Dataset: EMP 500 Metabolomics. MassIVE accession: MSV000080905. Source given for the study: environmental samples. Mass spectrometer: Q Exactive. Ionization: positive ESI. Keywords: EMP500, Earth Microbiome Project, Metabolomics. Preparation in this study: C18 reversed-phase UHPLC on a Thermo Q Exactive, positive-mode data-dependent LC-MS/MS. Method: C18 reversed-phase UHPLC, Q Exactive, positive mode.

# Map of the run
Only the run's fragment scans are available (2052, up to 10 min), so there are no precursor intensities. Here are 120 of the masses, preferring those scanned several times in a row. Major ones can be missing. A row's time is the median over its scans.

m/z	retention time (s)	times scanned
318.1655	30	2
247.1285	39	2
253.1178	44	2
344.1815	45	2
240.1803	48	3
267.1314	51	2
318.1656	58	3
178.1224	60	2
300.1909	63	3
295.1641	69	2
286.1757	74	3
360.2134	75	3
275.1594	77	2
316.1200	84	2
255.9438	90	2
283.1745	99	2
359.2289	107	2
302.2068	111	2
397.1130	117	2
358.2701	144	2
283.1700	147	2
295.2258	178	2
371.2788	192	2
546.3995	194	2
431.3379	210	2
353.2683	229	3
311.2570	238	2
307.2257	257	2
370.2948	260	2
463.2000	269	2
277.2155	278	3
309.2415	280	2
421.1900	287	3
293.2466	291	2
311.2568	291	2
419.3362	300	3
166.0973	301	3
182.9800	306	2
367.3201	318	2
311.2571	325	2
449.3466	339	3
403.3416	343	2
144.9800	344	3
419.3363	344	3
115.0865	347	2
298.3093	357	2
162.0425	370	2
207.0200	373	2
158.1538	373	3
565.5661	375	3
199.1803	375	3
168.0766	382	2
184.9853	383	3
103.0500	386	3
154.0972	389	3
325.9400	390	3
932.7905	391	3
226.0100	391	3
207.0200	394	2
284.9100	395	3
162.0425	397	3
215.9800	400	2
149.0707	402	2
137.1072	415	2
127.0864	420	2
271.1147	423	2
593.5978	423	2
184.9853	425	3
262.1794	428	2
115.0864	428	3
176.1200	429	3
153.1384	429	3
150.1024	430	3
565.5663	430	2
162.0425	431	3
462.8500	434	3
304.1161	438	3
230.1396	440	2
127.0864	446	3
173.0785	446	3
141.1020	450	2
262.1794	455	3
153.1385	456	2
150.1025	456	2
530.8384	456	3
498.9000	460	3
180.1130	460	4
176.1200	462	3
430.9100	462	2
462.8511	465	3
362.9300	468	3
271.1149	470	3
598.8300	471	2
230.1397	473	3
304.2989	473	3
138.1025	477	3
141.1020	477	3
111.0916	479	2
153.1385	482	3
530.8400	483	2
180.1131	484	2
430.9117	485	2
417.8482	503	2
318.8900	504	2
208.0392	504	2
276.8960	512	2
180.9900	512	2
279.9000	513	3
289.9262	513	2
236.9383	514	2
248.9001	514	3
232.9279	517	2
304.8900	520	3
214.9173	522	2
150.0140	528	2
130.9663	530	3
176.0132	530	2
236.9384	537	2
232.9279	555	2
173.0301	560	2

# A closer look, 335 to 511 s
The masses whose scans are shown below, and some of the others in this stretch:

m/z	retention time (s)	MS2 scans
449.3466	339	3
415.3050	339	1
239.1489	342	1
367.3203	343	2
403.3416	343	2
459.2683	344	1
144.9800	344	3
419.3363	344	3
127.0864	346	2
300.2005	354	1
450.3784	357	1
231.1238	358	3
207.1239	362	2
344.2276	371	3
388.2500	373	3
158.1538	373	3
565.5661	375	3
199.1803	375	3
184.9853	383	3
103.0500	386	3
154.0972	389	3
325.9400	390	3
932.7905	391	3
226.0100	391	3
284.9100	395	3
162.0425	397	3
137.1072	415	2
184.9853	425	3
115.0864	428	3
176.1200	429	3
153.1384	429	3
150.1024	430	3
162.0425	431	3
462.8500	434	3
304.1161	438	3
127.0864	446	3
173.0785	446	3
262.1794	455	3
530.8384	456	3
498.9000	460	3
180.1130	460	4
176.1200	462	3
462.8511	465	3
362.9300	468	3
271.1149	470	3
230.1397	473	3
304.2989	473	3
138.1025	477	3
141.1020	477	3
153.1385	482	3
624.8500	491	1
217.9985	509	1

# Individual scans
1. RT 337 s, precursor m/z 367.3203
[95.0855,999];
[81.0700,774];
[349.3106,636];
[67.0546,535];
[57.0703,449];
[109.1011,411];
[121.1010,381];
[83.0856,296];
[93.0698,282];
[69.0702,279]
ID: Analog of FA 22:1; mass difference +27.9949, +CO. (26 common, 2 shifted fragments) That gives C23H42O3 ([M+H]+). Treat the relationship as a lead only.
Fragment ions: 57.0703 C4H9+; 67.0546 C5H7+; 69.0702 C5H9+; 81.0700 C6H9+; 83.0856 C6H11+; 93.0698 C7H9+; 95.0855 C7H11+; 109.1011 C8H13+; 121.1010 C9H13+; 349.3106 C23H41O2+ (loss of H2O)

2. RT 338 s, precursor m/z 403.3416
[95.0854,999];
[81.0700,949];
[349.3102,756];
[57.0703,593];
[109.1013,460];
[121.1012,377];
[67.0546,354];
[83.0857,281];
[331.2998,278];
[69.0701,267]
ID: Ion C23H47O5+, likely [M+H]+ of C23H46O5; structure open. Likely class: Fatty Acyls.
Fragment ions: 57.0703 C4H9+; 67.0546 C5H7+; 69.0701 C5H9+; 81.0700 C6H9+; 83.0857 C6H11+; 95.0854 C7H11+; 109.1013 C8H13+; 121.1012 C9H13+; 331.2998 C23H39O+; 349.3102 C23H41O2+ (loss of 3 H2O)

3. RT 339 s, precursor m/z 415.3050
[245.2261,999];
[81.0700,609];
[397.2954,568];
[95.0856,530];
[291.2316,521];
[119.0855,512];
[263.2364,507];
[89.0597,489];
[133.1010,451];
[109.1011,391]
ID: Ion formula C23H43O6+; adduct and structure open. Likely class: Carboxylic acids and derivatives.
Fragment ions: 81.0700 C6H9+; 95.0856 C7H11+; 109.1011 C8H13+; 119.0855 C9H11+; 133.1010 C10H13+; 263.2364 C18H31O+; 397.2954 C23H41O5+ (loss of H2O)

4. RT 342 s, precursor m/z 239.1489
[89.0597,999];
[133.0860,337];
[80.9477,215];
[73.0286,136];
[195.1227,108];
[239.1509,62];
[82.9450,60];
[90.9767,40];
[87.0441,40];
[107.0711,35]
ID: Best structure, with high confidence: pentaethylene glycol, OCCOCCOCCOCCOCCO (C10H22O6, [M+H]+). Likely class: Organooxygen compounds.
Fragment ions: 73.0286 C3H5O2+; 87.0441 C4H7O2+; 89.0597 C4H9O2+ from *CCOCCO; 133.0860 C6H13O3+ from *CCOCCOCCO; 195.1227 C8H19O5+ (loss of C2H4O); 239.1509 C10H23O6+ precursor
Candidates for C10H22O6 [M+H]+, with the chance of each: pentaethylene glycol, OCCOCCOCCOCCOCCO (0.91); other (0.09)

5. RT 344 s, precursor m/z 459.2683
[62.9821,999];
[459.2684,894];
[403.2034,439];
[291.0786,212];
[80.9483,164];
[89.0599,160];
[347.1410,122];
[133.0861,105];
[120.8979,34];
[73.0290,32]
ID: By mass alone: 133.0861 C6H13O3+, 89.0599 C4H9O2+. Possible markers: 89.0599 (polyethylene glycol unit). Formula: undetermined. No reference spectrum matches.

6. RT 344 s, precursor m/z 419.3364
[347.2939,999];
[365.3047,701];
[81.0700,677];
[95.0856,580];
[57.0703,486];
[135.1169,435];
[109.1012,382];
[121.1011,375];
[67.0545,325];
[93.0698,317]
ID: Ion C23H47O6+, likely [M+H]+ of C23H46O6; structure open. Likely class: Fatty Acyls.
Fragment ions: 57.0703 C4H9+; 67.0545 C5H7+; 81.0700 C6H9+; 93.0698 C7H9+; 95.0856 C7H11+; 109.1012 C8H13+; 121.1011 C9H13+; 135.1169 C10H15+; 347.2939 C23H39O2+; 365.3047 C23H41O3+ (loss of 3 H2O)
Candidates for C23H46O6 [M+H]+, with the chance of each: 9,10,12,13-tetrahydroxytricosanoic acid, CCCCCCCCCCC(O)C(O)CC(O)C(O)CCCCCCCC(=O)O (0.11); CCCCCCCC(O)C(O)CCC(O)C(O)CCCCCCCCCC(=O)O (in silico) (0.07); other (0.82)

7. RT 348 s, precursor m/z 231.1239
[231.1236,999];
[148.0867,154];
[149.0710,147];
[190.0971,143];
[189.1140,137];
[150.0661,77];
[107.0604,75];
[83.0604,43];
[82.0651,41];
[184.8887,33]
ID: Ion formula C12H15N4O+; adduct and structure open.
Fragment ions: 82.0651 C5H8N+; 83.0604 C4H7N2+; 107.0604 C6H7N2+; 148.0867 C8H10N3+ (loss of C4H5NO); 149.0710 C8H9N2O+ (loss of C4H6N2); 150.0661 C7H8N3O+ (loss of C5H7N); 189.1140 C10H13N4+ (loss of C2H2O); 190.0971 C10H12N3O+ (loss of C2H3N); 231.1236 C12H15N4O+ precursor

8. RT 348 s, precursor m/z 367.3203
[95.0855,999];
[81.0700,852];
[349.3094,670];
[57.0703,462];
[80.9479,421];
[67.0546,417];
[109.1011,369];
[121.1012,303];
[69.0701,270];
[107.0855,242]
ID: Elutes with scan 2, and the two masses fit one molecule, C23H46O5, as [M+H]+ there and [M+H-2H2O]+ here. So this ion is probably C23H43O3+.
Fragment ions: 57.0703 C4H9+; 67.0546 C5H7+; 69.0701 C5H9+; 81.0700 C6H9+; 95.0855 C7H11+; 107.0855 C8H11+; 109.1011 C8H13+; 121.1012 C9H13+; 349.3094 C23H41O2+ (loss of H2O)

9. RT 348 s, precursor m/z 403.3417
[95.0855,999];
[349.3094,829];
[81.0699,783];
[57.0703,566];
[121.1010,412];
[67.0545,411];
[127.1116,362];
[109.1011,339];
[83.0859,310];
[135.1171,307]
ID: Ion C23H47O5+, likely [M+H]+ of C23H46O5; structure open. Likely class: Fatty Acyls.
Fragment ions: 57.0703 C4H9+; 67.0545 C5H7+; 81.0699 C6H9+; 83.0859 C6H11+; 95.0855 C7H11+; 109.1011 C8H13+; 121.1010 C9H13+; 127.1116 C8H15O+; 135.1171 C10H15+; 349.3094 C23H41O2+ (loss of 3 H2O)

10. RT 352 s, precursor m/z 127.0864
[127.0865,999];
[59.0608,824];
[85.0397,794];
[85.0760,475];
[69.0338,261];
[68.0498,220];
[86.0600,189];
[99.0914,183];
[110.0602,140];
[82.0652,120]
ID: Ion formula C6H11N2O+; adduct and structure open.
Fragment ions: 59.0608 C2H7N2+ (loss of C4H4O); 68.0498 C4H6N+ (loss of C2H5NO); 69.0338 C4H5O+ (loss of C2H6N2); 82.0652 C5H8N+ (loss of CH3NO); 85.0397 C3H5N2O+ (loss of C3H6); 85.0760 C4H9N2+ (loss of C2H2O); 86.0600 C4H8NO+ (loss of C2H3N); 99.0914 C5H11N2+ (loss of CO); 110.0602 C6H8NO+ (loss of NH3); 127.0865 C6H11N2O+ precursor

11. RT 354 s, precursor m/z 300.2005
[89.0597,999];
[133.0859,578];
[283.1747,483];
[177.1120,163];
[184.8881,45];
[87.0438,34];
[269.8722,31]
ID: Best structure, with high confidence: Hexaethylene glycol, OCCOCCOCCOCCOCCOCCO (C12H26O7, [M+NH4]+). Likely class: Organooxygen compounds.
Fragment ions: 89.0597 C4H9O2+ from *CCOCCO; 133.0859 C6H13O3+ from *CCOCCOCCO; 283.1747 C12H27O7+ (loss of NH3)
Candidates for C12H26O7 [M+NH4]+, with the chance of each: Hexaethylene glycol, OCCOCCOCCOCCOCCOCCO (0.94); other (0.06)

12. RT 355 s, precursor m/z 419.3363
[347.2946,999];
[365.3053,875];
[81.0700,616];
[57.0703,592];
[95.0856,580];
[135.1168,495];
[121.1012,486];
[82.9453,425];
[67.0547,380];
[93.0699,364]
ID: Ion C23H47O6+, likely [M+H]+ of C23H46O6; structure open. Likely class: Fatty Acyls.
Fragment ions: 57.0703 C4H9+; 67.0547 C5H7+; 81.0700 C6H9+; 93.0699 C7H9+; 95.0856 C7H11+; 121.1012 C9H13+; 135.1168 C10H15+; 347.2946 C23H39O2+; 365.3053 C23H41O3+ (loss of 3 H2O)
Candidates for C23H46O6 [M+H]+, with the chance of each: 9,10,12,13-tetrahydroxytricosanoic acid, CCCCCCCCCCC(O)C(O)CC(O)C(O)CCCCCCCC(=O)O (0.11); CCCCCCCC(O)C(O)CCC(O)C(O)CCCCCCCCCC(=O)O (in silico) (0.07); other (0.82)

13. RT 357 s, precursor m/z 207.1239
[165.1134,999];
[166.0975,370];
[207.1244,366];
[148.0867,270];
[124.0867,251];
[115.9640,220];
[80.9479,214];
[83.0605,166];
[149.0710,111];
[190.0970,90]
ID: Ion formula C10H15N4O+; adduct and structure open.
Fragment ions: 83.0605 C4H7N2+; 124.0867 C6H10N3+ (loss of C4H5NO); 148.0867 C8H10N3+ (loss of C2H5NO); 149.0710 C8H9N2O+ (loss of C2H6N2); 165.1134 C8H13N4+ (loss of C2H2O); 166.0975 C8H12N3O+ (loss of C2H3N); 190.0970 C10H12N3O+ (loss of NH3); 207.1244 C10H15N4O+ precursor

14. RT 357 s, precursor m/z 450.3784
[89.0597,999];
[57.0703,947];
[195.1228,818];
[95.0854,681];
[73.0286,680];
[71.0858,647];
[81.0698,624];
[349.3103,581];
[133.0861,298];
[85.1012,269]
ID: Tentative formulas, best first: C24H52NO6+, score 0.71. Top candidate: [M+NH4]+ of C24H48O6. Assuming C24H52NO6+: assigned product ions: 349.3103 C23H41O2+, 195.1228 C8H19O5+, 95.0854 C7H11+, 85.1012 C6H13+, 81.0698 C6H9+, 73.0286 C3H5O2+, 71.0858 C5H11+, 57.0703 C4H9+. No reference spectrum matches.

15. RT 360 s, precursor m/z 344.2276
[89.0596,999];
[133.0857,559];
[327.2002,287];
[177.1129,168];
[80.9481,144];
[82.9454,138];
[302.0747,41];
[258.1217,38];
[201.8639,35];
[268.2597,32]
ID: Best structure, with high confidence: heptaethylene glycol, OCCOCCOCCOCCOCCOCCOCCO (C14H30O8, [M+NH4]+). Likely class: Organooxygen compounds.
Fragment ions: 89.0596 C4H9O2+ from *CCOCCO; 133.0857 C6H13O3+ from *CCOCCOCCO; 177.1129 C8H17O4+ from *CCOCCOCCOCCO; 327.2002 C14H31O8+ (loss of NH3)
Candidates for C14H30O8 [M+NH4]+, with the chance of each: heptaethylene glycol, OCCOCCOCCOCCOCCOCCOCCO (0.93); other (0.07)

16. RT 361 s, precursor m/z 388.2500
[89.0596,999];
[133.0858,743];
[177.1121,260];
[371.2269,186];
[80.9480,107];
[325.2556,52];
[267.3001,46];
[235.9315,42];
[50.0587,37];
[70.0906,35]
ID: Precursor ion composition C20H38NO4S+; no structure assigned.
Fragment ions: 371.2269 C20H35O4S+ (loss of NH3)

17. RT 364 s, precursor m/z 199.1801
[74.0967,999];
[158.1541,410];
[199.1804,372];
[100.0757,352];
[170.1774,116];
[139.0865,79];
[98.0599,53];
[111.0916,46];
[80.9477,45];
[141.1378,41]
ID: Ion formula C11H23N2O+; adduct and structure open.
Fragment ions: 74.0967 C4H12N+; 98.0599 C5H8NO+; 100.0757 C5H10NO+ (loss of C6H13N); 111.0916 C6H11N2+ (loss of C5H12O); 141.1378 C8H17N2+ (loss of C3H6O); 158.1541 C9H20NO+ (loss of C2H3N); 199.1804 C11H23N2O+ precursor

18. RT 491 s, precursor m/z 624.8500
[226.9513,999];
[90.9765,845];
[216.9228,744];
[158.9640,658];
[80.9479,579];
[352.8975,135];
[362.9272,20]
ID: Likely inorganic or metal-containing ion.

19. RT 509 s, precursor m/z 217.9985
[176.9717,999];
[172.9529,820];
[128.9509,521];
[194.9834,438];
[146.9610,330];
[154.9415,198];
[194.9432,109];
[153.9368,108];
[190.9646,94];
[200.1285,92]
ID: Likely inorganic or metal-containing ion.

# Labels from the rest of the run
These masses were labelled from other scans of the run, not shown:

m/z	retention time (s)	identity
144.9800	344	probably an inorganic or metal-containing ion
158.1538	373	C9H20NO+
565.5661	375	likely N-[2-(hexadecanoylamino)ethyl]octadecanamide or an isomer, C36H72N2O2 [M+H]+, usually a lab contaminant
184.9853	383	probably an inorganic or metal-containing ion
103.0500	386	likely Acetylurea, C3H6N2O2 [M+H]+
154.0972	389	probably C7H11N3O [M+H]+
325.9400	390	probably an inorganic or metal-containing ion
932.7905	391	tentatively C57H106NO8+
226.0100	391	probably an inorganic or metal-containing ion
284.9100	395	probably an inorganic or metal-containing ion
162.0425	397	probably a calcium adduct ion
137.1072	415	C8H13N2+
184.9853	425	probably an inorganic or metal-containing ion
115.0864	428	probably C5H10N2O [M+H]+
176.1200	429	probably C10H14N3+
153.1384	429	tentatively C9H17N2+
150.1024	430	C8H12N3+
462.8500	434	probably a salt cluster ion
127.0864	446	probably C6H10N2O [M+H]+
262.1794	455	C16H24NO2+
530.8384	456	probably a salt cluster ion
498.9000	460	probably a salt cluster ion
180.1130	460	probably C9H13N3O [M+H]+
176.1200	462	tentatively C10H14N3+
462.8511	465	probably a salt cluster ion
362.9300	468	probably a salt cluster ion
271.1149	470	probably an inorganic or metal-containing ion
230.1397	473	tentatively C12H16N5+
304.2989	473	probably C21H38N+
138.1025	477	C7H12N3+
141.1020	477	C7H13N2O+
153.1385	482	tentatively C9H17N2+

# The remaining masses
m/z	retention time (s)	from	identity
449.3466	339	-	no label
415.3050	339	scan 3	C23H43O6+
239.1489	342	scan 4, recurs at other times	pentaethylene glycol, C10H22O6 [M+H]+, usually a lab contaminant (perhaps background, or a peak's tail)
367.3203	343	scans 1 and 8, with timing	probably [M+H-2H2O]+ of the molecule that gives 403.3416 (C23H46O5)
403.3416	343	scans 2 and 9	probably C23H46O5 [M+H]+
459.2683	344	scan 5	no label
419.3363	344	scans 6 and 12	probably C23H46O6 [M+H]+
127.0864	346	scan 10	C6H11N2O+
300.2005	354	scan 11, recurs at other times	Hexaethylene glycol, C12H26O7 [M+NH4]+, usually a lab contaminant (perhaps background, or a peak's tail)
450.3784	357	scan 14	no label
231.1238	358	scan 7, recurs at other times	C12H15N4O+ (perhaps background, or a peak's tail)
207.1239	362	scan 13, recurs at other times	C10H15N4O+ (perhaps background, or a peak's tail)
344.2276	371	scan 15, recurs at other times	heptaethylene glycol, C14H30O8 [M+NH4]+, usually a lab contaminant (perhaps background, or a peak's tail)
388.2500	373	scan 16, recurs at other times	C20H38NO4S+ (perhaps background, or a peak's tail)
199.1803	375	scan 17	C11H23N2O+
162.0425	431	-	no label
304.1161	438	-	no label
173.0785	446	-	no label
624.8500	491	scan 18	probably an inorganic or metal-containing ion
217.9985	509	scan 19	probably an inorganic or metal-containing ion

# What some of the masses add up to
- At 343 s, 2 masses probably come from one molecule, C23H46O5: 403.3416 [M+H]+ and 367.3203 [M+H-2H2O]+.